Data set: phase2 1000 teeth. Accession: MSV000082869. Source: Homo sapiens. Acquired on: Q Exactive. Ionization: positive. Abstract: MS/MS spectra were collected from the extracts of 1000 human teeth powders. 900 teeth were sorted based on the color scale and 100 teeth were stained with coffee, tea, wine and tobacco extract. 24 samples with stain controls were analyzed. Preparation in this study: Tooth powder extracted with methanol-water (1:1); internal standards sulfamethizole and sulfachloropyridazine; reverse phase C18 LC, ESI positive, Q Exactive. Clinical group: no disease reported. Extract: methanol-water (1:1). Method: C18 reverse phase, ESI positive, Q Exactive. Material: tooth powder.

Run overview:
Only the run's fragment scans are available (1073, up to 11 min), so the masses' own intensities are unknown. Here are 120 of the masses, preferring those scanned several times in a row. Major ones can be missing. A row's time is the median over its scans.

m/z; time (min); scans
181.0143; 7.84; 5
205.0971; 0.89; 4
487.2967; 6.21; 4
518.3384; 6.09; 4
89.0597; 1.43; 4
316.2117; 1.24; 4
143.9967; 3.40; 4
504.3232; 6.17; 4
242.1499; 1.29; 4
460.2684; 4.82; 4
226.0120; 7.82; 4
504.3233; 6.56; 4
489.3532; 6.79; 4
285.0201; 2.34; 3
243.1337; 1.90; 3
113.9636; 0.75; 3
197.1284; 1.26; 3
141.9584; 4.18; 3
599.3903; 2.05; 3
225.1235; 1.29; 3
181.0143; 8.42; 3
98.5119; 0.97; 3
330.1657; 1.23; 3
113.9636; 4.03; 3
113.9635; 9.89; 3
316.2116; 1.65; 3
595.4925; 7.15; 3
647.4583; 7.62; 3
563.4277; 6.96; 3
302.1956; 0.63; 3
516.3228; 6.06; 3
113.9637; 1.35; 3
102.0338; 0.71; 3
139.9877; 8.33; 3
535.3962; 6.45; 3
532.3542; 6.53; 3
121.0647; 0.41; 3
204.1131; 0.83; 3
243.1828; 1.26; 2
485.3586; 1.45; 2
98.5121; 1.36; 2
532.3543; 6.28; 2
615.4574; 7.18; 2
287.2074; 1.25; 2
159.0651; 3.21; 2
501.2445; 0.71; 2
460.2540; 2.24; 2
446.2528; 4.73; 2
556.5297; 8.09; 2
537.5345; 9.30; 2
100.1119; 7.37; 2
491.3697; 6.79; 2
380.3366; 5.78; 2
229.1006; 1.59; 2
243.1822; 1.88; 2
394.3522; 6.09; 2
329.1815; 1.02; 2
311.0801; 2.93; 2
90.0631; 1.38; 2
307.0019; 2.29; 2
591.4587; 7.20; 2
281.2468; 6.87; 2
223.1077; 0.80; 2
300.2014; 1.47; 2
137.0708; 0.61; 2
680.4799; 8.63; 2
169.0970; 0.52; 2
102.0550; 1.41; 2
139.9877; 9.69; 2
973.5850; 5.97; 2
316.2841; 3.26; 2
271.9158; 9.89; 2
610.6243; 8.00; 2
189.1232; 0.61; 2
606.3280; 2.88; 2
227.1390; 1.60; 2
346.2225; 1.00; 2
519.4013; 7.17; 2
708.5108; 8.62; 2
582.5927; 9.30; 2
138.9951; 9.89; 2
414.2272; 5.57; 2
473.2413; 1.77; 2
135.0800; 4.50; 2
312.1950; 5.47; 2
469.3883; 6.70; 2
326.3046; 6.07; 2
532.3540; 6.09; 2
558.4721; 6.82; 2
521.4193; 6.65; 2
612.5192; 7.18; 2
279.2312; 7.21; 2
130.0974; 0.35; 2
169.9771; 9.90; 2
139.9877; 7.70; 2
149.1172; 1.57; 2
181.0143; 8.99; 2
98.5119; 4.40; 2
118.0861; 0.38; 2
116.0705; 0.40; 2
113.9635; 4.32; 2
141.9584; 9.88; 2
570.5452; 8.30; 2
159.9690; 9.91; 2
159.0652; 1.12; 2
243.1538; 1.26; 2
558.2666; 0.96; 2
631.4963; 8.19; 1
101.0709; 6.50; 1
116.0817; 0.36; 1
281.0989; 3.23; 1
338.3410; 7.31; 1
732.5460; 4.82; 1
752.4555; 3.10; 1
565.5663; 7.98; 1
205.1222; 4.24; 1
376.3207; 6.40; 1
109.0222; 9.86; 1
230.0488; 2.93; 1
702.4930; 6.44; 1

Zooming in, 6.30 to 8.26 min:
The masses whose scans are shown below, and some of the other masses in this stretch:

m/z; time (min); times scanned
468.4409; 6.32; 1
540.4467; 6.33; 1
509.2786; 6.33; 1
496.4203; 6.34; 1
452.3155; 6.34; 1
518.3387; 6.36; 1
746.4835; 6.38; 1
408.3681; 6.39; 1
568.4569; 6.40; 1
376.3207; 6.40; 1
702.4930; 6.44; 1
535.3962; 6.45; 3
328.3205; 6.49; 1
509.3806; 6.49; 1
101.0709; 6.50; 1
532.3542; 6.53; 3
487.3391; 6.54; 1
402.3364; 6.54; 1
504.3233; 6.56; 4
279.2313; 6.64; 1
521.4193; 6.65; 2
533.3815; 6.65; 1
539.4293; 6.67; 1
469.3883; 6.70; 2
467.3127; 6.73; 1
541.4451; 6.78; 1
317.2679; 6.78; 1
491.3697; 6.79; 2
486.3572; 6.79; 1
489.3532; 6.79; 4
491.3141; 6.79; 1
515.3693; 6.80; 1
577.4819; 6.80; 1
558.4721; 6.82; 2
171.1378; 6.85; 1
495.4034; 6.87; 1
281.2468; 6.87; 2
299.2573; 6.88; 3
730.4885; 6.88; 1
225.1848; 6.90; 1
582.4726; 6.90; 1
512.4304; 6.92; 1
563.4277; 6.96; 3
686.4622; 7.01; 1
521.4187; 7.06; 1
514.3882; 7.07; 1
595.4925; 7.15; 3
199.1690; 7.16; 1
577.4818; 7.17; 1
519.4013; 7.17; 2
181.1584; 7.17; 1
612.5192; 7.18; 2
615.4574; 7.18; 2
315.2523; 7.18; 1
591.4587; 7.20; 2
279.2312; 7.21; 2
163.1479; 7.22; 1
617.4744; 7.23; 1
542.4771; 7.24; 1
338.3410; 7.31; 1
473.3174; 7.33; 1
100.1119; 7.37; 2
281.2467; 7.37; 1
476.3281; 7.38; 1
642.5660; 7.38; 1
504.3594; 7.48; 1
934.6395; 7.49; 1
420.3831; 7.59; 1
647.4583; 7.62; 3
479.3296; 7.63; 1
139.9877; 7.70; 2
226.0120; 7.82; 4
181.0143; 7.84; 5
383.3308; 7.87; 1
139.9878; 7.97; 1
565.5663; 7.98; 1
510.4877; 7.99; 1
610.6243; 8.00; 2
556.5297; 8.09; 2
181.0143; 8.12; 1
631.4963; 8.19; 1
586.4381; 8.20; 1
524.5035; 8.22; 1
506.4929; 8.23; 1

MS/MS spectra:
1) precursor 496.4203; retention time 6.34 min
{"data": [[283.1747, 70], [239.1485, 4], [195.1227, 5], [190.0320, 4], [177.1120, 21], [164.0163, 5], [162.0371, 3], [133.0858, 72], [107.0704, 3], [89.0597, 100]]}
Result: Likely formula C26H54O7 ([M+NH4]+, ion C26H58NO7+). Confidence 0.92. Class: Organooxygen compounds.
Annotated peaks:
  m/z 283.1747 C12H27O7+
  m/z 239.1485 C10H23O6+
  m/z 195.1227 C8H19O5+

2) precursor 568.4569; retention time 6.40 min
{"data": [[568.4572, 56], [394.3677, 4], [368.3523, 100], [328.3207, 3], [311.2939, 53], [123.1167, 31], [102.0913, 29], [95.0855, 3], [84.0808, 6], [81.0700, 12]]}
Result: The ion is C33H62NO6+. Confidence 0.99. Class: Fatty Acyls.
Annotated peaks:
  m/z 568.4572 C33H62NO6+ precursor
  m/z 394.3677 C25H48NO2+
  m/z 368.3523 C23H46NO2+
  m/z 311.2939 C20H39O2+
  m/z 123.1167 C9H15+
  m/z 102.0913 C5H12NO+
  m/z 84.0808 C5H10N+
  m/z 81.0700 C6H9+

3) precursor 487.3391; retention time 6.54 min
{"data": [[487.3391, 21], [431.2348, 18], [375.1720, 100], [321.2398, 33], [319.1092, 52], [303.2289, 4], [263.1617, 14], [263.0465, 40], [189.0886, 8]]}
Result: Ion formula probably C25H52KO6+. Another ion of the same compound would help confirm this. Some main peaks are unassigned, so the spectrum may be mixed.

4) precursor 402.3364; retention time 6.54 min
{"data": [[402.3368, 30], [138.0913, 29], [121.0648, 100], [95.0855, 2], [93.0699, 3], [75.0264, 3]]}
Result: Likely formula C26H43NO2 ([M+H]+, ion C26H44NO2+). Confidence 0.94. Class: Phenols.
Annotated peaks:
  m/z 402.3368 C26H44NO2+ precursor
  m/z 138.0913 C8H12NO+
  m/z 121.0648 C8H9O+

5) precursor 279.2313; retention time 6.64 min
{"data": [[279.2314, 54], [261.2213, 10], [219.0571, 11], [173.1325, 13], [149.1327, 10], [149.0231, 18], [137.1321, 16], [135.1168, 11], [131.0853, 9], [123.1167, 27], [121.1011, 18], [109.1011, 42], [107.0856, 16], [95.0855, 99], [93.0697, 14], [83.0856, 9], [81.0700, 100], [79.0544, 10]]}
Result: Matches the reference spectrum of FA 18:3: C18H30O2, ion [M+H]+. Double-bond position and branching are not determined. Class: fatty acid.
Annotated peaks:
  m/z 279.2314 C18H31O2+ precursor
  m/z 261.2213 C18H29O+
  m/z 149.1327 C11H17+
  m/z 137.1321 C10H17+
  m/z 135.1168 C10H15+
  m/z 131.0853 C10H11+
  m/z 123.1167 C9H15+
  m/z 121.1011 C9H13+
  m/z 109.1011 C8H13+
  m/z 107.0856 C8H11+
  m/z 95.0855 C7H11+
  m/z 93.0697 C7H9+
  m/z 83.0856 C6H11+
  m/z 81.0700 C6H9+
  m/z 79.0544 C6H7+

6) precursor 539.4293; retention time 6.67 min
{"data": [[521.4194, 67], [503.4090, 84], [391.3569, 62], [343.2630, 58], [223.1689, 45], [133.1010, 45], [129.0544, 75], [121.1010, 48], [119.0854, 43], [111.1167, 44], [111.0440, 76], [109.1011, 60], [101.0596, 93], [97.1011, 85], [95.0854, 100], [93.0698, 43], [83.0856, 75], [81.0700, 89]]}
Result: Ion formula probably C32H59O6+. Another ion of the same compound would help confirm this. Confidence 0.66.
Annotated peaks:
  m/z 521.4194 C32H57O5+
  m/z 503.4090 C32H55O4+
  m/z 391.3569 C26H47O2+
  m/z 223.1689 C14H23O2+
  m/z 133.1010 C10H13+
  m/z 129.0544 C6H9O3+
  m/z 121.1010 C9H13+
  m/z 119.0854 C9H11+
  m/z 111.1167 C8H15+
  m/z 111.0440 C6H7O2+
  m/z 109.1011 C8H13+
  m/z 101.0596 C5H9O2+
  m/z 97.1011 C7H13+
  m/z 95.0854 C7H11+
  m/z 93.0698 C7H9+
  m/z 83.0856 C6H11+
  m/z 81.0700 C6H9+

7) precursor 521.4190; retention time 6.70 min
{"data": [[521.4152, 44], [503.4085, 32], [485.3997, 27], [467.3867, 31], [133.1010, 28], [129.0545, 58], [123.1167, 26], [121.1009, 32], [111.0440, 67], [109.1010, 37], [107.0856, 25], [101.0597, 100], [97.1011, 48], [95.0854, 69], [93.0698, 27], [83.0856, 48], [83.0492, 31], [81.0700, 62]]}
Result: Ion formula probably C32H57O5+. Confidence 0.72.
Annotated peaks:
  m/z 521.4152 C32H57O5+ precursor
  m/z 503.4085 C32H55O4+
  m/z 485.3997 C32H53O3+
  m/z 467.3867 C32H51O2+
  m/z 133.1010 C10H13+
  m/z 129.0545 C6H9O3+
  m/z 123.1167 C9H15+
  m/z 121.1009 C9H13+
  m/z 111.0440 C6H7O2+
  m/z 109.1010 C8H13+
  m/z 107.0856 C8H11+
  m/z 101.0597 C5H9O2+
  m/z 97.1011 C7H13+
  m/z 95.0854 C7H11+
  m/z 93.0698 C7H9+
  m/z 83.0856 C6H11+
  m/z 83.0492 C5H7O+
  m/z 81.0700 C6H9+

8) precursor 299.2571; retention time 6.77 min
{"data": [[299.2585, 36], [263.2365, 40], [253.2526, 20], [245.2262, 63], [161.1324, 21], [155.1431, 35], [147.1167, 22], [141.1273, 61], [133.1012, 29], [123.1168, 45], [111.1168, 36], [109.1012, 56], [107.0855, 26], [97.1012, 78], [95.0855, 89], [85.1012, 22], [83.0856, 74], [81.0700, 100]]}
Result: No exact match. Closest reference: FA 18:2 ([M+H]+ 281.2475), shifted by +18.0106 (+H2O). 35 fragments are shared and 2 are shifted. Ion formula C18H35O3+. Reads as water added: a hydrated form, or a less dehydrated ion of the same compound. The formula is firmer than the structure.
Annotated peaks:
  m/z 299.2585 C18H35O3+ precursor
  m/z 263.2365 C18H31O+
  m/z 245.2262 C18H29+
  m/z 161.1324 C12H17+
  m/z 155.1431 C10H19O+
  m/z 147.1167 C11H15+
  m/z 141.1273 C9H17O+
  m/z 133.1012 C10H13+
  m/z 123.1168 C9H15+
  m/z 111.1168 C8H15+
  m/z 109.1012 C8H13+
  m/z 107.0855 C8H11+
  m/z 97.1012 C7H13+
  m/z 95.0855 C7H11+
  m/z 85.1012 C6H13+
  m/z 83.0856 C6H11+
  m/z 81.0700 C6H9+

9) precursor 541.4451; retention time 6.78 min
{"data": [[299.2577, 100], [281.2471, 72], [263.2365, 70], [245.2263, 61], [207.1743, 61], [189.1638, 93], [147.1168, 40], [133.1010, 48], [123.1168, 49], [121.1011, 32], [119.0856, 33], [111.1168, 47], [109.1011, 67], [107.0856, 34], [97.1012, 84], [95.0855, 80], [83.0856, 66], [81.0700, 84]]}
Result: The ion is C32H61O6+. Another ion of the same compound would help confirm this. Confidence 0.91.
Annotated peaks:
  m/z 299.2577 C18H35O3+
  m/z 281.2471 C18H33O2+
  m/z 263.2365 C18H31O+
  m/z 245.2263 C18H29+
  m/z 207.1743 C14H23O+
  m/z 189.1638 C14H21+
  m/z 147.1168 C11H15+
  m/z 133.1010 C10H13+
  m/z 123.1168 C9H15+
  m/z 121.1011 C9H13+
  m/z 119.0856 C9H11+
  m/z 111.1168 C8H15+
  m/z 109.1011 C8H13+
  m/z 107.0856 C8H11+
  m/z 97.1012 C7H13+
  m/z 95.0855 C7H11+
  m/z 83.0856 C6H11+
  m/z 81.0700 C6H9+

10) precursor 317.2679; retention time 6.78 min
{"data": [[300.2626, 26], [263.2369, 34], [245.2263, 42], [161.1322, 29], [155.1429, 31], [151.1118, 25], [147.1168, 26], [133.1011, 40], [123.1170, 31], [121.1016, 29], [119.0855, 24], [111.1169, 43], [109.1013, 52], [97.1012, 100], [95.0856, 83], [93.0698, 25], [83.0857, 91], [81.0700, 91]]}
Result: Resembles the [M+H]+ spectrum of 8-hydroxy-8-(3-octyloxiran-2-yl)octanoic acid (CCCCCCCCC1OC1C(O)CCCCCCC(=O)O, m/z 315.2530); the precursor differs by +H2. 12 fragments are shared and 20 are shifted. So [M+H]+ of C18H36O4. Probably two more hydrogens (a reduced form); the site is not known. The scaffold is a hypothesis.
Annotated peaks:
  m/z 263.2369 C18H31O+
  m/z 245.2263 C18H29+
  m/z 161.1322 C12H17+
  m/z 155.1429 C10H19O+
  m/z 151.1118 C10H15O+
  m/z 147.1168 C11H15+
  m/z 133.1011 C10H13+
  m/z 123.1170 C9H15+
  m/z 121.1016 C9H13+
  m/z 119.0855 C9H11+
  m/z 111.1169 C8H15+
  m/z 109.1013 C8H13+
  m/z 97.1012 C7H13+
  m/z 95.0856 C7H11+
  m/z 93.0698 C7H9+
  m/z 83.0857 C6H11+
  m/z 81.0700 C6H9+

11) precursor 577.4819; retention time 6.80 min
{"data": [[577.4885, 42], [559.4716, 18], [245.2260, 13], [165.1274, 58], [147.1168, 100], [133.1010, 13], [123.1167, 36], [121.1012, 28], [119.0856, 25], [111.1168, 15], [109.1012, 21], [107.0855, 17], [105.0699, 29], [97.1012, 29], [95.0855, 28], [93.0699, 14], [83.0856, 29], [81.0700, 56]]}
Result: Ion formula probably C36H65O5+. Another ion of the same compound would help confirm this. Confidence 0.74.
Annotated peaks:
  m/z 577.4885 C36H65O5+ precursor
  m/z 559.4716 C36H63O4+
  m/z 245.2260 C18H29+
  m/z 165.1274 C11H17O+
  m/z 147.1168 C11H15+
  m/z 133.1010 C10H13+
  m/z 123.1167 C9H15+
  m/z 121.1012 C9H13+
  m/z 119.0856 C9H11+
  m/z 111.1168 C8H15+
  m/z 109.1012 C8H13+
  m/z 107.0855 C8H11+
  m/z 105.0699 C8H9+
  m/z 97.1012 C7H13+
  m/z 95.0855 C7H11+
  m/z 93.0699 C7H9+
  m/z 83.0856 C6H11+
  m/z 81.0700 C6H9+

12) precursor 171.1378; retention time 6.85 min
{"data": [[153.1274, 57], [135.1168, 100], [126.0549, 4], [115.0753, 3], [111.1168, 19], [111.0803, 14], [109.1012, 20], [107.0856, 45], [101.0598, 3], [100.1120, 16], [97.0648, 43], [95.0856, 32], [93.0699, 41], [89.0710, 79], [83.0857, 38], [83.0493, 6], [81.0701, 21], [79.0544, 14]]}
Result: Likely formula C10H18O2 ([M+H]+, ion C10H19O2+). Confidence 0.95.
Possible structures for C10H18O2 [M+H]+ (probability):
  3-propan-2-ylheptane-2,6-dione, CC(=O)CCC(C(C)=O)C(C)C, p=0.10
  delta-Decalactone, CCCCCC1CCCC(=O)O1, p=0.08
  decane-2,9-dione, CC(=O)CCCCCCC(C)=O, p=0.04
  other, p=0.78
Annotated peaks:
  m/z 153.1274 C10H17O+
  m/z 135.1168 C10H15+
  m/z 111.1168 C8H15+
  m/z 111.0803 C7H11O+
  m/z 109.1012 C8H13+
  m/z 107.0856 C8H11+
  m/z 97.0648 C6H9O+
  m/z 95.0856 C7H11+
  m/z 93.0699 C7H9+
  m/z 83.0857 C6H11+
  m/z 83.0493 C5H7O+
  m/z 81.0701 C6H9+
  m/z 79.0544 C6H7+

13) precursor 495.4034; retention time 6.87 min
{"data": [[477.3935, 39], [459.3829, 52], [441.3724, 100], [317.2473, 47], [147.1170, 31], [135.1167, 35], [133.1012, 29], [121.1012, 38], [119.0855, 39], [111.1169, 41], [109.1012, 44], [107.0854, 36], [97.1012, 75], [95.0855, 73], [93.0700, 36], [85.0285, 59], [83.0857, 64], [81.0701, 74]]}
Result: Ion formula probably C30H55O5+. Confidence 0.78.
Annotated peaks:
  m/z 477.3935 C30H53O4+
  m/z 459.3829 C30H51O3+
  m/z 441.3724 C30H49O2+
  m/z 147.1170 C11H15+
  m/z 135.1167 C10H15+
  m/z 133.1012 C10H13+
  m/z 121.1012 C9H13+
  m/z 119.0855 C9H11+
  m/z 111.1169 C8H15+
  m/z 109.1012 C8H13+
  m/z 107.0854 C8H11+
  m/z 97.1012 C7H13+
  m/z 95.0855 C7H11+
  m/z 93.0700 C7H9+
  m/z 85.0285 C4H5O2+
  m/z 83.0857 C6H11+
  m/z 81.0701 C6H9+

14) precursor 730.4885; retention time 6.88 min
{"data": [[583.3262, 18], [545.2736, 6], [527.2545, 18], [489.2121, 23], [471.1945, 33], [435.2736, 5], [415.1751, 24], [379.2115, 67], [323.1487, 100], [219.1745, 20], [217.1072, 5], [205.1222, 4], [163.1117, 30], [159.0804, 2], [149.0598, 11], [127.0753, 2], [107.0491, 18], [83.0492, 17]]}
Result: Likely formula C42H64O9 ([M+NH4]+, ion C42H68NO9+). Confidence 0.91. Class: Benzene and substituted derivatives.
Possible structures for C42H64O9 [M+NH4]+ (probability):
  CCC(=O)OCC(CO)(COC(=O)CCc1cc(C(C)(C)C)c(O)c(C(C)(C)C)c1)COC(=O)CCc1cc(C(C)(C)C)c(O)c(C(C)(C)C)c1 (in silico), p=0.12
  CC(C)(C)c1cc(CCC(=O)OCC(CO)(COCC2CO2)COC(=O)CCc2cc(C(C)(C)C)c(O)c(C(C)(C)C)c2)cc(C(C)(C)C)c1O (in silico), p=0.08
  other, p=0.80
Annotated peaks:
  m/z 545.2736 C30H41O9+
  m/z 489.2121 C26H33O9+
  m/z 435.2736 C25H39O6+
  m/z 415.1751 C23H27O7+
  m/z 379.2115 C21H31O6+
  m/z 323.1487 C17H23O6+
  m/z 219.1745 C15H23O+
  m/z 217.1072 C10H17O5+
  m/z 163.1117 C11H15O+
  m/z 149.0598 C9H9O2+
  m/z 107.0491 C7H7O+
  m/z 83.0492 C5H7O+

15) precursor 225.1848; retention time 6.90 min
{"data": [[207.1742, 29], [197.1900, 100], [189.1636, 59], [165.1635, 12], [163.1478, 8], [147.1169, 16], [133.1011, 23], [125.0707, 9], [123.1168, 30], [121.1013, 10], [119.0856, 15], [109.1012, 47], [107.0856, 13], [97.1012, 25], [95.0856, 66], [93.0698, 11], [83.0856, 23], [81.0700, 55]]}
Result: The ion is C14H25O2+. Confidence 1.00. Class: Fatty Acyls.
Annotated peaks:
  m/z 207.1742 C14H23O+
  m/z 197.1900 C13H25O+
  m/z 189.1636 C14H21+
  m/z 165.1635 C12H21+
  m/z 163.1478 C12H19+
  m/z 147.1169 C11H15+
  m/z 123.1168 C9H15+
  m/z 121.1013 C9H13+
  m/z 119.0856 C9H11+
  m/z 109.1012 C8H13+
  m/z 107.0856 C8H11+
  m/z 97.1012 C7H13+
  m/z 95.0856 C7H11+
  m/z 93.0698 C7H9+
  m/z 83.0856 C6H11+
  m/z 81.0700 C6H9+

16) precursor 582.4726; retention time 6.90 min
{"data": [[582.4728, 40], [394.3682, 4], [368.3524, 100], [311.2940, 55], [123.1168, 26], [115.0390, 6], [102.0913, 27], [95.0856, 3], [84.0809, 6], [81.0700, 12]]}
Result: The ion is C34H64NO6+. Confidence 0.93.
Annotated peaks:
  m/z 582.4728 C34H64NO6+ precursor
  m/z 394.3682 C25H48NO2+
  m/z 368.3524 C23H46NO2+
  m/z 311.2940 C20H39O2+
  m/z 123.1168 C9H15+
  m/z 115.0390 C5H7O3+
  m/z 102.0913 C5H12NO+
  m/z 84.0809 C5H10N+
  m/z 81.0700 C6H9+

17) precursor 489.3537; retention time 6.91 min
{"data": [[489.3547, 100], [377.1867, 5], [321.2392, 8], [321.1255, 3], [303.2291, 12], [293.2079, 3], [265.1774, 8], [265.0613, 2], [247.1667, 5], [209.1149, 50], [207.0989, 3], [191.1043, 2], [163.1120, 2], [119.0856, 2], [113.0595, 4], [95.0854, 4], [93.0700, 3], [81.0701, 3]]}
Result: Likely formula C28H50O5 ([M+Na]+, ion C28H50NaO5+). Confidence 0.93.
Annotated peaks:
  m/z 489.3547 C28H50NaO5+ precursor
  m/z 321.2392 C18H34NaO3+
  m/z 303.2291 C18H32NaO2+
  m/z 293.2079 C16H30NaO3+
  m/z 265.1774 C14H26NaO3+
  m/z 247.1667 C14H24NaO2+
  m/z 209.1149 C10H18NaO3+
  m/z 207.0989 C10H16NaO3+
  m/z 191.1043 C10H16NaO2+
  m/z 163.1120 C11H15O+
  m/z 119.0856 C9H11+
  m/z 113.0595 C6H9O2+
  m/z 95.0854 C7H11+
  m/z 93.0700 C7H9+
  m/z 81.0701 C6H9+

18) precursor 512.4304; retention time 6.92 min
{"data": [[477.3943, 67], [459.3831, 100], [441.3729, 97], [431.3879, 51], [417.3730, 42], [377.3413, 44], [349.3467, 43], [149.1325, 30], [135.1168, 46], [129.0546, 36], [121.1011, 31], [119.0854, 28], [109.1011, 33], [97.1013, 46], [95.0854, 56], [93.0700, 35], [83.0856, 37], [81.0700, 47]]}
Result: The ion is C30H58NO5+. Confidence 0.98.
Annotated peaks:
  m/z 477.3943 C30H53O4+
  m/z 459.3831 C30H51O3+
  m/z 441.3729 C30H49O2+
  m/z 431.3879 C29H51O2+
  m/z 417.3730 C28H49O2+
  m/z 377.3413 C25H45O2+
  m/z 349.3467 C24H45O+
  m/z 149.1325 C11H17+
  m/z 135.1168 C10H15+
  m/z 129.0546 C6H9O3+
  m/z 121.1011 C9H13+
  m/z 119.0854 C9H11+
  m/z 109.1011 C8H13+
  m/z 97.1013 C7H13+
  m/z 95.0854 C7H11+
  m/z 93.0700 C7H9+
  m/z 83.0856 C6H11+
  m/z 81.0700 C6H9+

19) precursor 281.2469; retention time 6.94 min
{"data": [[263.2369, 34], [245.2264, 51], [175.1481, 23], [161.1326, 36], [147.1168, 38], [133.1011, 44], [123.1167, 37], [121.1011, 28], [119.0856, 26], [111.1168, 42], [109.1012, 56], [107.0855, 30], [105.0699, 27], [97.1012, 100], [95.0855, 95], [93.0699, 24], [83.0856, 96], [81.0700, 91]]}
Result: The ion is C18H33O2+. Confidence 1.00. Class: Fatty Acyls.
Annotated peaks:
  m/z 263.2369 C18H31O+
  m/z 245.2264 C18H29+
  m/z 147.1168 C11H15+
  m/z 133.1011 C10H13+
  m/z 123.1167 C9H15+
  m/z 121.1011 C9H13+
  m/z 119.0856 C9H11+
  m/z 111.1168 C8H15+
  m/z 109.1012 C8H13+
  m/z 107.0855 C8H11+
  m/z 105.0699 C8H9+
  m/z 97.1012 C7H13+
  m/z 95.0855 C7H11+
  m/z 93.0699 C7H9+
  m/z 83.0856 C6H11+
  m/z 81.0700 C6H9+

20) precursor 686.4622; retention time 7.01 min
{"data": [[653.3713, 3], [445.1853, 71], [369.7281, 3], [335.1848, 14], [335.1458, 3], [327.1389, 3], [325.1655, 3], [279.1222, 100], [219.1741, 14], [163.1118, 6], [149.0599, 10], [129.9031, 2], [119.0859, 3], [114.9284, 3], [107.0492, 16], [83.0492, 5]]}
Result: Likely formula C40H60O8 ([M+NH4]+, ion C40H64NO8+). Confidence 0.96. Class: Benzene and substituted derivatives.
Possible structures for C40H60O8 [M+NH4]+ (probability):
  CC(C)(C)c1cc(CCC(=O)OCC2(COC(=O)CCc3cc(C(C)(C)C)c(O)c(C(C)(C)C)c3)COCOC2)cc(C(C)(C)C)c1O (in silico), p=0.19
  CC(COC=O)(COC(=O)CCc1cc(C(C)(C)C)c(O)c(C(C)(C)C)c1)COC(=O)CCc1cc(C(C)(C)C)c(O)c(C(C)(C)C)c1, p=0.05
  other, p=0.76
Annotated peaks:
  m/z 445.1853 C24H29O8+
  m/z 335.1848 C19H27O5+
  m/z 279.1222 C15H19O5+
  m/z 219.1741 C15H23O+
  m/z 163.1118 C11H15O+
  m/z 149.0599 C9H9O2+
  m/z 107.0492 C7H7O+
  m/z 83.0492 C5H7O+

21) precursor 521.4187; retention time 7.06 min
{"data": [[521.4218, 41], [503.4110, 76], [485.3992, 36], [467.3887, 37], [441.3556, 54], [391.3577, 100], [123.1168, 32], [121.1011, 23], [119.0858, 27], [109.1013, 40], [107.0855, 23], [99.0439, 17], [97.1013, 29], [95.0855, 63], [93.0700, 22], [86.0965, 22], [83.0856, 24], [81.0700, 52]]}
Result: Precursor ion composition C32H57O5+; no structure assigned.
Annotated peaks:
  m/z 521.4218 C32H57O5+ precursor
  m/z 503.4110 C32H55O4+
  m/z 485.3992 C32H53O3+
  m/z 467.3887 C32H51O2+
  m/z 441.3556 C26H49O5+
  m/z 391.3577 C26H47O2+
  m/z 123.1168 C9H15+
  m/z 121.1011 C9H13+
  m/z 119.0858 C9H11+
  m/z 109.1013 C8H13+
  m/z 107.0855 C8H11+
  m/z 99.0439 C5H7O2+
  m/z 97.1013 C7H13+
  m/z 95.0855 C7H11+
  m/z 93.0700 C7H9+
  m/z 83.0856 C6H11+
  m/z 81.0700 C6H9+

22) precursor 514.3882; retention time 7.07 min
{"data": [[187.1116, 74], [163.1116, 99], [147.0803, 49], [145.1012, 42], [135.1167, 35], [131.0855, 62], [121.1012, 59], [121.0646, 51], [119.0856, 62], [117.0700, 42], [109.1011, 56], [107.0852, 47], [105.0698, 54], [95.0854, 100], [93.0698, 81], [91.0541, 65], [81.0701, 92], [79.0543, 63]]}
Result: The ion is C32H52NO4+. Confidence 0.97.
Annotated peaks:
  m/z 187.1116 C13H15O+
  m/z 163.1116 C11H15O+
  m/z 147.0803 C10H11O+
  m/z 145.1012 C11H13+
  m/z 135.1167 C10H15+
  m/z 131.0855 C10H11+
  m/z 121.1012 C9H13+
  m/z 121.0646 C8H9O+
  m/z 119.0856 C9H11+
  m/z 117.0700 C9H9+
  m/z 109.1011 C8H13+
  m/z 107.0852 C8H11+
  m/z 105.0698 C8H9+
  m/z 95.0854 C7H11+
  m/z 93.0698 C7H9+
  m/z 91.0541 C7H7+
  m/z 81.0701 C6H9+
  m/z 79.0543 C6H7+

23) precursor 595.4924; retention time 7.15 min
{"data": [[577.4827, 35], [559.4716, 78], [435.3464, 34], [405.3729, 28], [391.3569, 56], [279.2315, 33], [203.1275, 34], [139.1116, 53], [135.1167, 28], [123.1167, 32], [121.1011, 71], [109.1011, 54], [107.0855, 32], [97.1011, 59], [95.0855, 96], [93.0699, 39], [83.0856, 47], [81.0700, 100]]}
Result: The ion is C36H67O6+. Confidence 0.92. Class: Fatty Acyls.
Annotated peaks:
  m/z 577.4827 C36H65O5+
  m/z 559.4716 C36H63O4+
  m/z 435.3464 C27H47O4+
  m/z 405.3729 C27H49O2+
  m/z 391.3569 C26H47O2+
  m/z 279.2315 C18H31O2+
  m/z 203.1275 C10H19O4+
  m/z 139.1116 C9H15O+
  m/z 135.1167 C10H15+
  m/z 123.1167 C9H15+
  m/z 121.1011 C9H13+
  m/z 109.1011 C8H13+
  m/z 107.0855 C8H11+
  m/z 97.1011 C7H13+
  m/z 95.0855 C7H11+
  m/z 93.0699 C7H9+
  m/z 83.0856 C6H11+
  m/z 81.0700 C6H9+

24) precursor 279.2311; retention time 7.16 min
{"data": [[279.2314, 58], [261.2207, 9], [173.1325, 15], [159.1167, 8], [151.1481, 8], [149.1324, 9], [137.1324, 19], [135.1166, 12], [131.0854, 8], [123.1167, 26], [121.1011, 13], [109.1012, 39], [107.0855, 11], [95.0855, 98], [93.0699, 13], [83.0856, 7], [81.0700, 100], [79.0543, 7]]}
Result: Lipid FA 18:3 (C18H30O2, [M+H]+), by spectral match. Double-bond position and branching are not determined. Class: fatty acid.
Annotated peaks:
  m/z 279.2314 C18H31O2+ precursor
  m/z 261.2207 C18H29O+
  m/z 151.1481 C11H19+
  m/z 149.1324 C11H17+
  m/z 137.1324 C10H17+
  m/z 135.1166 C10H15+
  m/z 131.0854 C10H11+
  m/z 123.1167 C9H15+
  m/z 121.1011 C9H13+
  m/z 109.1012 C8H13+
  m/z 107.0855 C8H11+
  m/z 95.0855 C7H11+
  m/z 93.0699 C7H9+
  m/z 83.0856 C6H11+
  m/z 81.0700 C6H9+
  m/z 79.0543 C6H7+

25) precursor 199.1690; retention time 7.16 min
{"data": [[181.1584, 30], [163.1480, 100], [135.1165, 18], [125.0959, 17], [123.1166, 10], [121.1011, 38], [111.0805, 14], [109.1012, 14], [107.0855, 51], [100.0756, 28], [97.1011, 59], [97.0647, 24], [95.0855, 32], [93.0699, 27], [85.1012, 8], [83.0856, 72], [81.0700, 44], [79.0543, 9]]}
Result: [M+H]+ of C12H22O2; best candidate, uncertain: 5-Dodecanolide, CCCCCCCC1CCCC(=O)O1. Confidence 0.57. Class: Lactones.
Possible structures for C12H22O2 [M+H]+ (probability):
  5-Dodecanolide, CCCCCCCC1CCCC(=O)O1, p=0.57
  gamma-Dodecalactone, CCCCCCCCC1CCC(=O)O1, p=0.05
  7-Hexyloxepan-2-one, CCCCCCC1CCCCC(=O)O1, p=0.05
  other, p=0.33
Annotated peaks:
  m/z 181.1584 C12H21O+
  m/z 163.1480 C12H19+
  m/z 135.1165 C10H15+
  m/z 125.0959 C8H13O+
  m/z 123.1166 C9H15+
  m/z 121.1011 C9H13+
  m/z 111.0805 C7H11O+
  m/z 109.1012 C8H13+
  m/z 107.0855 C8H11+
  m/z 97.1011 C7H13+
  m/z 97.0647 C6H9O+
  m/z 95.0855 C7H11+
  m/z 93.0699 C7H9+
  m/z 85.1012 C6H13+
  m/z 83.0856 C6H11+
  m/z 81.0700 C6H9+
  m/z 79.0543 C6H7+

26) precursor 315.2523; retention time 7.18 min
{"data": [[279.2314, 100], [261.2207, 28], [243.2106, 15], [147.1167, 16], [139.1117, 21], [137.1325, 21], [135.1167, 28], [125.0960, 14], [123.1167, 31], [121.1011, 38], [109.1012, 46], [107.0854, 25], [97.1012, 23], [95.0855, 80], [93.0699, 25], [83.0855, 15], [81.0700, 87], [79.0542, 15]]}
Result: Likely formula C18H34O4 ([M+H]+, ion C18H35O4+). Confidence 0.81.
Possible structures for C18H34O4 [M+H]+ (probability):
  18-hydroxy-(9,10)-epoxy-octadecanoate, O=C(O)CCCCCCCC1OC1CCCCCCCCO, p=0.10
  other, p=0.90
Annotated peaks:
  m/z 279.2314 C18H31O2+
  m/z 261.2207 C18H29O+
  m/z 243.2106 C18H27+
  m/z 147.1167 C11H15+
  m/z 139.1117 C9H15O+
  m/z 137.1325 C10H17+
  m/z 135.1167 C10H15+
  m/z 125.0960 C8H13O+
  m/z 123.1167 C9H15+
  m/z 121.1011 C9H13+
  m/z 109.1012 C8H13+
  m/z 107.0854 C8H11+
  m/z 97.1012 C7H13+
  m/z 95.0855 C7H11+
  m/z 93.0699 C7H9+
  m/z 83.0855 C6H11+
  m/z 81.0700 C6H9+
  m/z 79.0542 C6H7+

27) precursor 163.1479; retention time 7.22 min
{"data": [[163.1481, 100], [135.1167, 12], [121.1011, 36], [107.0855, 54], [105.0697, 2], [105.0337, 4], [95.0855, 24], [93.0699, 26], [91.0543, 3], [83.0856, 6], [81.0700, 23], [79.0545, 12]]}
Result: Elutes with scan 25, and together they fit one molecule, C12H22O2, as [M+H]+ there and [M+H-2H2O]+ here. That would make the ion C12H19+.
Annotated peaks:
  m/z 163.1481 C12H19+ precursor
  m/z 135.1167 C10H15+
  m/z 121.1011 C9H13+
  m/z 107.0855 C8H11+
  m/z 105.0697 C8H9+
  m/z 95.0855 C7H11+
  m/z 93.0699 C7H9+
  m/z 91.0543 C7H7+
  m/z 83.0856 C6H11+
  m/z 81.0700 C6H9+
  m/z 79.0545 C6H7+

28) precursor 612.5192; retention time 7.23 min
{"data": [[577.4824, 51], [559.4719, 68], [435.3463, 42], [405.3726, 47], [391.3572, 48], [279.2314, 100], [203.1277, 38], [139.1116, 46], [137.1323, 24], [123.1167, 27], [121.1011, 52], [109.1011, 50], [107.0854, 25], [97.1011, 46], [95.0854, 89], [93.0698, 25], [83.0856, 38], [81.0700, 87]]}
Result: Likely formula C36H66O6 ([M+NH4]+, ion C36H70NO6+). Confidence 0.92.
Annotated peaks:
  m/z 577.4824 C36H65O5+
  m/z 559.4719 C36H63O4+
  m/z 405.3726 C27H49O2+
  m/z 391.3572 C26H47O2+
  m/z 279.2314 C18H31O2+
  m/z 203.1277 C10H19O4+
  m/z 139.1116 C9H15O+
  m/z 137.1323 C10H17+
  m/z 123.1167 C9H15+
  m/z 121.1011 C9H13+
  m/z 109.1011 C8H13+
  m/z 107.0854 C8H11+
  m/z 97.1011 C7H13+
  m/z 95.0854 C7H11+
  m/z 93.0698 C7H9+
  m/z 83.0856 C6H11+
  m/z 81.0700 C6H9+

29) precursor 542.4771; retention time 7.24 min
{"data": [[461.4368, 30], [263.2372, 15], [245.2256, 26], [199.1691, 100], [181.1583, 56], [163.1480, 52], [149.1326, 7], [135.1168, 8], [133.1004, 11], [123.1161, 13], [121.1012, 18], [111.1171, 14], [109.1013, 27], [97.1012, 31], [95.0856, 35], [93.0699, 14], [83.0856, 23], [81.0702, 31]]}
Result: C32H64NO5+ fits the precursor's mass; [M+NH4]+ of C32H60O5. Structure not assigned.
Annotated peaks:
  m/z 461.4368 C31H57O2+
  m/z 263.2372 C18H31O+
  m/z 245.2256 C18H29+
  m/z 199.1691 C12H23O2+
  m/z 181.1583 C12H21O+
  m/z 163.1480 C12H19+
  m/z 149.1326 C11H17+
  m/z 135.1168 C10H15+
  m/z 133.1004 C10H13+
  m/z 123.1161 C9H15+
  m/z 121.1012 C9H13+
  m/z 111.1171 C8H15+
  m/z 109.1013 C8H13+
  m/z 97.1012 C7H13+
  m/z 95.0856 C7H11+
  m/z 93.0699 C7H9+
  m/z 83.0856 C6H11+
  m/z 81.0702 C6H9+

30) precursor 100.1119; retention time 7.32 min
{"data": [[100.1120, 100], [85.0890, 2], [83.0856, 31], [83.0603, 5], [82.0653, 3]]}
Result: The ion is C6H14N+. Confidence 1.00.
Annotated peaks:
  m/z 100.1120 C6H14N+ precursor
  m/z 83.0856 C6H11+

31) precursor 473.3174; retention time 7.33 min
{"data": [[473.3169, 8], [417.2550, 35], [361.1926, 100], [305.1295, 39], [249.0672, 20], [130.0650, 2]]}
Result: Likely formula C29H45O3P ([M+H]+, ion C29H46O3P+). Confidence 0.92. Class: Benzene and substituted derivatives.
Possible structures for C29H45O3P [M+H]+ (probability):
  CC(C)(C)c1ccc(OP(C)(=O)Oc2ccc(C(C)(C)C)cc2C(C)(C)C)c(C(C)(C)C)c1, p=0.25
  bis(2,4-ditert-butylphenyl) methyl phosphite, COP(Oc1ccc(C(C)(C)C)cc1C(C)(C)C)Oc1ccc(C(C)(C)C)cc1C(C)(C)C, p=0.14
  Cc1cc(C(C)(C)C)c(OP(O)Oc2ccc(C(C)(C)C)cc2C(C)(C)C)c(C(C)(C)C)c1, p=0.11
  other, p=0.50
Annotated peaks:
  m/z 473.3169 C29H46O3P+ precursor
  m/z 417.2550 C25H38O3P+
  m/z 361.1926 C21H30O3P+
  m/z 305.1295 C17H22O3P+
  m/z 249.0672 C13H14O3P+

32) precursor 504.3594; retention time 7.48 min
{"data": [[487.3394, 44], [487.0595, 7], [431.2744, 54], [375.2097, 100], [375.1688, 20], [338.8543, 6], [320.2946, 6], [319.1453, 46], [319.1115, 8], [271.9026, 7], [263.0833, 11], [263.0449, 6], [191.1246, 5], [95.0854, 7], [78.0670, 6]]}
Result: The ion is C30H51NO3P+. Another ion of the same compound would help confirm this. Confidence 0.94.
Annotated peaks:
  m/z 375.2097 C22H32O3P+
  m/z 319.1453 C18H24O3P+
  m/z 263.0833 C14H16O3P+
  m/z 95.0854 C7H11+

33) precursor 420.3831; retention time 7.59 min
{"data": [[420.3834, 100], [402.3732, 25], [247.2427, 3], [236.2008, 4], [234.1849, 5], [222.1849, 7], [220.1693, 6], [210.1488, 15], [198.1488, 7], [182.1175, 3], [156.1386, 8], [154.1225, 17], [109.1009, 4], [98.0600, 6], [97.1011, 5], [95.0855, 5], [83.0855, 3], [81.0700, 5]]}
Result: The ion is C27H50NO2+. Confidence 0.99.
Annotated peaks:
  m/z 420.3834 C27H50NO2+ precursor
  m/z 402.3732 C27H48NO+
  m/z 247.2427 C18H31+
  m/z 236.2008 C15H26NO+
  m/z 234.1849 C15H24NO+
  m/z 222.1849 C14H24NO+
  m/z 220.1693 C14H22NO+
  m/z 210.1488 C12H20NO2+
  m/z 198.1488 C11H20NO2+
  m/z 182.1175 C10H16NO2+
  m/z 156.1386 C9H18NO+
  m/z 154.1225 C9H16NO+
  m/z 109.1009 C8H13+
  m/z 98.0600 C5H8NO+
  m/z 97.1011 C7H13+
  m/z 95.0855 C7H11+
  m/z 83.0855 C6H11+
  m/z 81.0700 C6H9+

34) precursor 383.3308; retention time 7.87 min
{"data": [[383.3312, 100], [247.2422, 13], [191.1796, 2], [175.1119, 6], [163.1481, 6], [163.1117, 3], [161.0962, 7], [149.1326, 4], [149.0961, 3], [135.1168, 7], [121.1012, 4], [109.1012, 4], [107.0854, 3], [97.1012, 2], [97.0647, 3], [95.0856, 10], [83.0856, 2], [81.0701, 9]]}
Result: Likely formula C27H42O ([M+H]+, ion C27H43O+). Confidence 0.81. Class: Steroids and steroid derivatives.
Possible structures for C27H42O [M+H]+ (probability):
  3,5-cholestadien-7-one, CC(C)CCCC(C)C1CCC2C3C(=O)C=C4C=CCCC4(C)C3CCC12C, p=0.20
  CC(C)CCCC(C)C1CCC2C3=CC=C4CC(=O)CCC4(C)C3CCC21C, p=0.18
  other, p=0.62
Annotated peaks:
  m/z 383.3312 C27H43O+ precursor
  m/z 247.2422 C18H31+
  m/z 191.1796 C14H23+
  m/z 175.1119 C12H15O+
  m/z 163.1481 C12H19+
  m/z 163.1117 C11H15O+
  m/z 161.0962 C11H13O+
  m/z 149.1326 C11H17+
  m/z 149.0961 C10H13O+
  m/z 135.1168 C10H15+
  m/z 121.1012 C9H13+
  m/z 109.1012 C8H13+
  m/z 107.0854 C8H11+
  m/z 97.1012 C7H13+
  m/z 97.0647 C6H9O+
  m/z 95.0856 C7H11+
  m/z 83.0856 C6H11+
  m/z 81.0701 C6H9+

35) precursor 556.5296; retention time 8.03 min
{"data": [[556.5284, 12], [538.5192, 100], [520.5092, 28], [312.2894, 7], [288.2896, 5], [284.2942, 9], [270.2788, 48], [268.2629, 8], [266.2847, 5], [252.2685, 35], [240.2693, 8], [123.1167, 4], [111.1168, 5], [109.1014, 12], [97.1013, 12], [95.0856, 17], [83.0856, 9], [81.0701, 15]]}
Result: Likely formula C34H69NO4 ([M+H]+, ion C34H70NO4+). Confidence 0.99. Class: Sphingolipids.
Annotated peaks:
  m/z 556.5284 C34H70NO4+ precursor
  m/z 538.5192 C34H68NO3+
  m/z 520.5092 C34H66NO2+
  m/z 312.2894 C19H38NO2+
  m/z 288.2896 C17H38NO2+
  m/z 284.2942 C18H38NO+
  m/z 270.2788 C17H36NO+
  m/z 268.2629 C17H34NO+
  m/z 266.2847 C18H36N+
  m/z 252.2685 C17H34N+
  m/z 240.2693 C16H34N+
  m/z 123.1167 C9H15+
  m/z 111.1168 C8H15+
  m/z 109.1014 C8H13+
  m/z 97.1013 C7H13+
  m/z 95.0856 C7H11+
  m/z 83.0856 C6H11+
  m/z 81.0701 C6H9+

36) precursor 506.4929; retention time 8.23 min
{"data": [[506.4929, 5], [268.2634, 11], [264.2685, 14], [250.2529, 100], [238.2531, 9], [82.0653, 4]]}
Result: Likely formula C33H65NO3 ([M+H-H2O]+, ion C33H64NO2+). Confidence 0.97. Class: Sphingolipids.
Annotated peaks:
  m/z 506.4929 C33H64NO2+ precursor
  m/z 268.2634 C17H34NO+
  m/z 264.2685 C18H34N+
  m/z 250.2529 C17H32N+
  m/z 238.2531 C16H32N+
  m/z 82.0653 C5H8N+

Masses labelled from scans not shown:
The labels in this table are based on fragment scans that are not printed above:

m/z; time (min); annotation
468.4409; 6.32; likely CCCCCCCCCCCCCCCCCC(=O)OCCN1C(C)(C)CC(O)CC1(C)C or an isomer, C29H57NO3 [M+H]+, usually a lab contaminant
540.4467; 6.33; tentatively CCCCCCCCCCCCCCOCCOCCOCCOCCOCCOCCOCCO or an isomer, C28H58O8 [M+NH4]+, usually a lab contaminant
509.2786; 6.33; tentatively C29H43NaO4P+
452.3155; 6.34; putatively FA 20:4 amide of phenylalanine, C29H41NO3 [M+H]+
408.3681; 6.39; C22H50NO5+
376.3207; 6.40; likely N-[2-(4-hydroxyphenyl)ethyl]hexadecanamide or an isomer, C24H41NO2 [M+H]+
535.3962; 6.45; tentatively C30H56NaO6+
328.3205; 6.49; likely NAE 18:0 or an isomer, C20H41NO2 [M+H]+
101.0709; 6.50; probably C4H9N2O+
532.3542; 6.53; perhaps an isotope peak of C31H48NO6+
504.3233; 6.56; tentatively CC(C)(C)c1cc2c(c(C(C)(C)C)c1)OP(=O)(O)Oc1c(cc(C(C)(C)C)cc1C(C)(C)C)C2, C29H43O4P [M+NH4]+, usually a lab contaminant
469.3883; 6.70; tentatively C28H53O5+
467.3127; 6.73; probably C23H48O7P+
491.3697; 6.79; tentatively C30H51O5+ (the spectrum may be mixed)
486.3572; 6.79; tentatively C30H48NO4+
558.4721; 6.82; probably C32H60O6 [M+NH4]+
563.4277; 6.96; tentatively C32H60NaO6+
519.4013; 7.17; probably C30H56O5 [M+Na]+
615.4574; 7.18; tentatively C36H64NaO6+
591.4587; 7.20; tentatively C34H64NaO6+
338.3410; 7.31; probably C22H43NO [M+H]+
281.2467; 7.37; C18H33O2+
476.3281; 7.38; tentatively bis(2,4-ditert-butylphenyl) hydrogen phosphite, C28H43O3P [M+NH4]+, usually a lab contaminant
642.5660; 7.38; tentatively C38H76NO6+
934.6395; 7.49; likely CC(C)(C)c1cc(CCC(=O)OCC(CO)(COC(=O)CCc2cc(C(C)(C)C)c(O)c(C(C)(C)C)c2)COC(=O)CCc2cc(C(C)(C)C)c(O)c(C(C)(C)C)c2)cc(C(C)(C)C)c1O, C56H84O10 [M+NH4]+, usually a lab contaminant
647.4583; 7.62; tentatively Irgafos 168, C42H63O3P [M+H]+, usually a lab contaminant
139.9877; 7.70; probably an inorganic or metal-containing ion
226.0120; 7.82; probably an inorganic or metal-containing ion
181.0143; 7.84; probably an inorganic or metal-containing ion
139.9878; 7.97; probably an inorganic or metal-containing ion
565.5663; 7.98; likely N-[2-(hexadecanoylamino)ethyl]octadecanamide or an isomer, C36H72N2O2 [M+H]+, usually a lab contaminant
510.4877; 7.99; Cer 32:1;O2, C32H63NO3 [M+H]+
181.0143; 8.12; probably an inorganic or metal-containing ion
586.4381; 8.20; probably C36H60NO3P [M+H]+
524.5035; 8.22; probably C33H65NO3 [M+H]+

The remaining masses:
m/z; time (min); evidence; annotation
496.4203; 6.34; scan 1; probably C26H54O7 [M+NH4]+
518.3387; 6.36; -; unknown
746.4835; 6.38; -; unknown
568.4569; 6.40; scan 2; C33H62NO6+
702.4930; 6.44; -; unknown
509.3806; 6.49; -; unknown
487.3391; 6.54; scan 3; tentatively C25H52KO6+ (the spectrum may be mixed)
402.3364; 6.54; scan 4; probably C26H43NO2 [M+H]+
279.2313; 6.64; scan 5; putatively FA 18:3, C18H30O2 [M+H]+
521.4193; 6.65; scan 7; tentatively C32H57O5+
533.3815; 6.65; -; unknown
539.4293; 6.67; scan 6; tentatively C32H59O6+
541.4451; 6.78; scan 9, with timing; probably [M+H]+ of the molecule that gives 558.4721 (C32H60O6)
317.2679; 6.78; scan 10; probably C18H36O4 [M+H]+
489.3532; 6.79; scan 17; probably C28H50O5 [M+Na]+
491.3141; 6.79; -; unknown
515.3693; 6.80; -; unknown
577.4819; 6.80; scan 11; tentatively C36H65O5+
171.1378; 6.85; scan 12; probably C10H18O2 [M+H]+
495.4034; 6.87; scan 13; tentatively C30H55O5+
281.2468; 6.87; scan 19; C18H33O2+
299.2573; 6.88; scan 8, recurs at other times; C18H35O3+ (perhaps background, or a peak's tail)
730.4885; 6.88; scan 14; probably C42H64O9 [M+NH4]+
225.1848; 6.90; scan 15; C14H25O2+
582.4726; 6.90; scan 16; C34H64NO6+
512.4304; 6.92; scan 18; C30H58NO5+
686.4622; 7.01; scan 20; probably C40H60O8 [M+NH4]+
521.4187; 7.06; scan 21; C32H57O5+
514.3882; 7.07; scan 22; C32H52NO4+
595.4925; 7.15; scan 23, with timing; probably [M+H]+ of the molecule that gives 612.5192 (C36H66O6)
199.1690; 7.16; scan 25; tentatively 5-Dodecanolide, C12H22O2 [M+H]+
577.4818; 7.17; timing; probably [M+H-H2O]+ of the molecule that gives 612.5192 (C36H66O6)
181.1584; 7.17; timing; probably [M+H-H2O]+ of the molecule that gives 199.1690 (tentatively 5-Dodecanolide)
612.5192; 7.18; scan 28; probably C36H66O6 [M+NH4]+
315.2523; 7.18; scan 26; probably C18H34O4 [M+H]+
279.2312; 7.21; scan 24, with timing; putatively FA 18:3, C18H30O2 [M+H]+, though it may just be [M+H-2H2O]+ of the molecule that gives 315.2523 (C18H34O4)
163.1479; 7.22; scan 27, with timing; probably [M+H-2H2O]+ of the molecule that gives 199.1690 (tentatively 5-Dodecanolide)
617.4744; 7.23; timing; probably [M+Na]+ of the molecule that gives 612.5192 (C36H66O6)
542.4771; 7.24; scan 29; probably C32H60O5 [M+NH4]+
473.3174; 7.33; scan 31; probably C29H45O3P [M+H]+
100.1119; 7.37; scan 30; C6H14N+
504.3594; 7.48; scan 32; probably C30H51NO3P+
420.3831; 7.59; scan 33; C27H50NO2+
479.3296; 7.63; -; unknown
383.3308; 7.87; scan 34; probably C27H42O [M+H]+
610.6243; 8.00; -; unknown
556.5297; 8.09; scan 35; probably C34H69NO4 [M+H]+
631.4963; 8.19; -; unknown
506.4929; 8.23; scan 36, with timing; probably [M+H-H2O]+ of the molecule that gives 524.5035 (C33H65NO3)

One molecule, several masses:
- At 6.82 min, 2 masses probably come from one molecule, C32H60O6: 558.4721 [M+NH4]+ and 541.4451 [M+H]+.
- At 7.16 min, 3 masses probably come from one molecule, tentatively 5-Dodecanolide (C12H22O2): 199.1690 [M+H]+, 181.1584 [M+H-H2O]+ and 163.1479 [M+H-2H2O]+.
- At 7.18 min, 4 masses probably come from one molecule, C36H66O6: 612.5192 [M+NH4]+, 595.4925 [M+H]+, 617.4744 [M+Na]+ and 577.4818 [M+H-H2O]+.
- At 8.22 min, 2 masses probably come from one molecule, C33H65NO3: 524.5035 [M+H]+ and 506.4929 [M+H-H2O]+.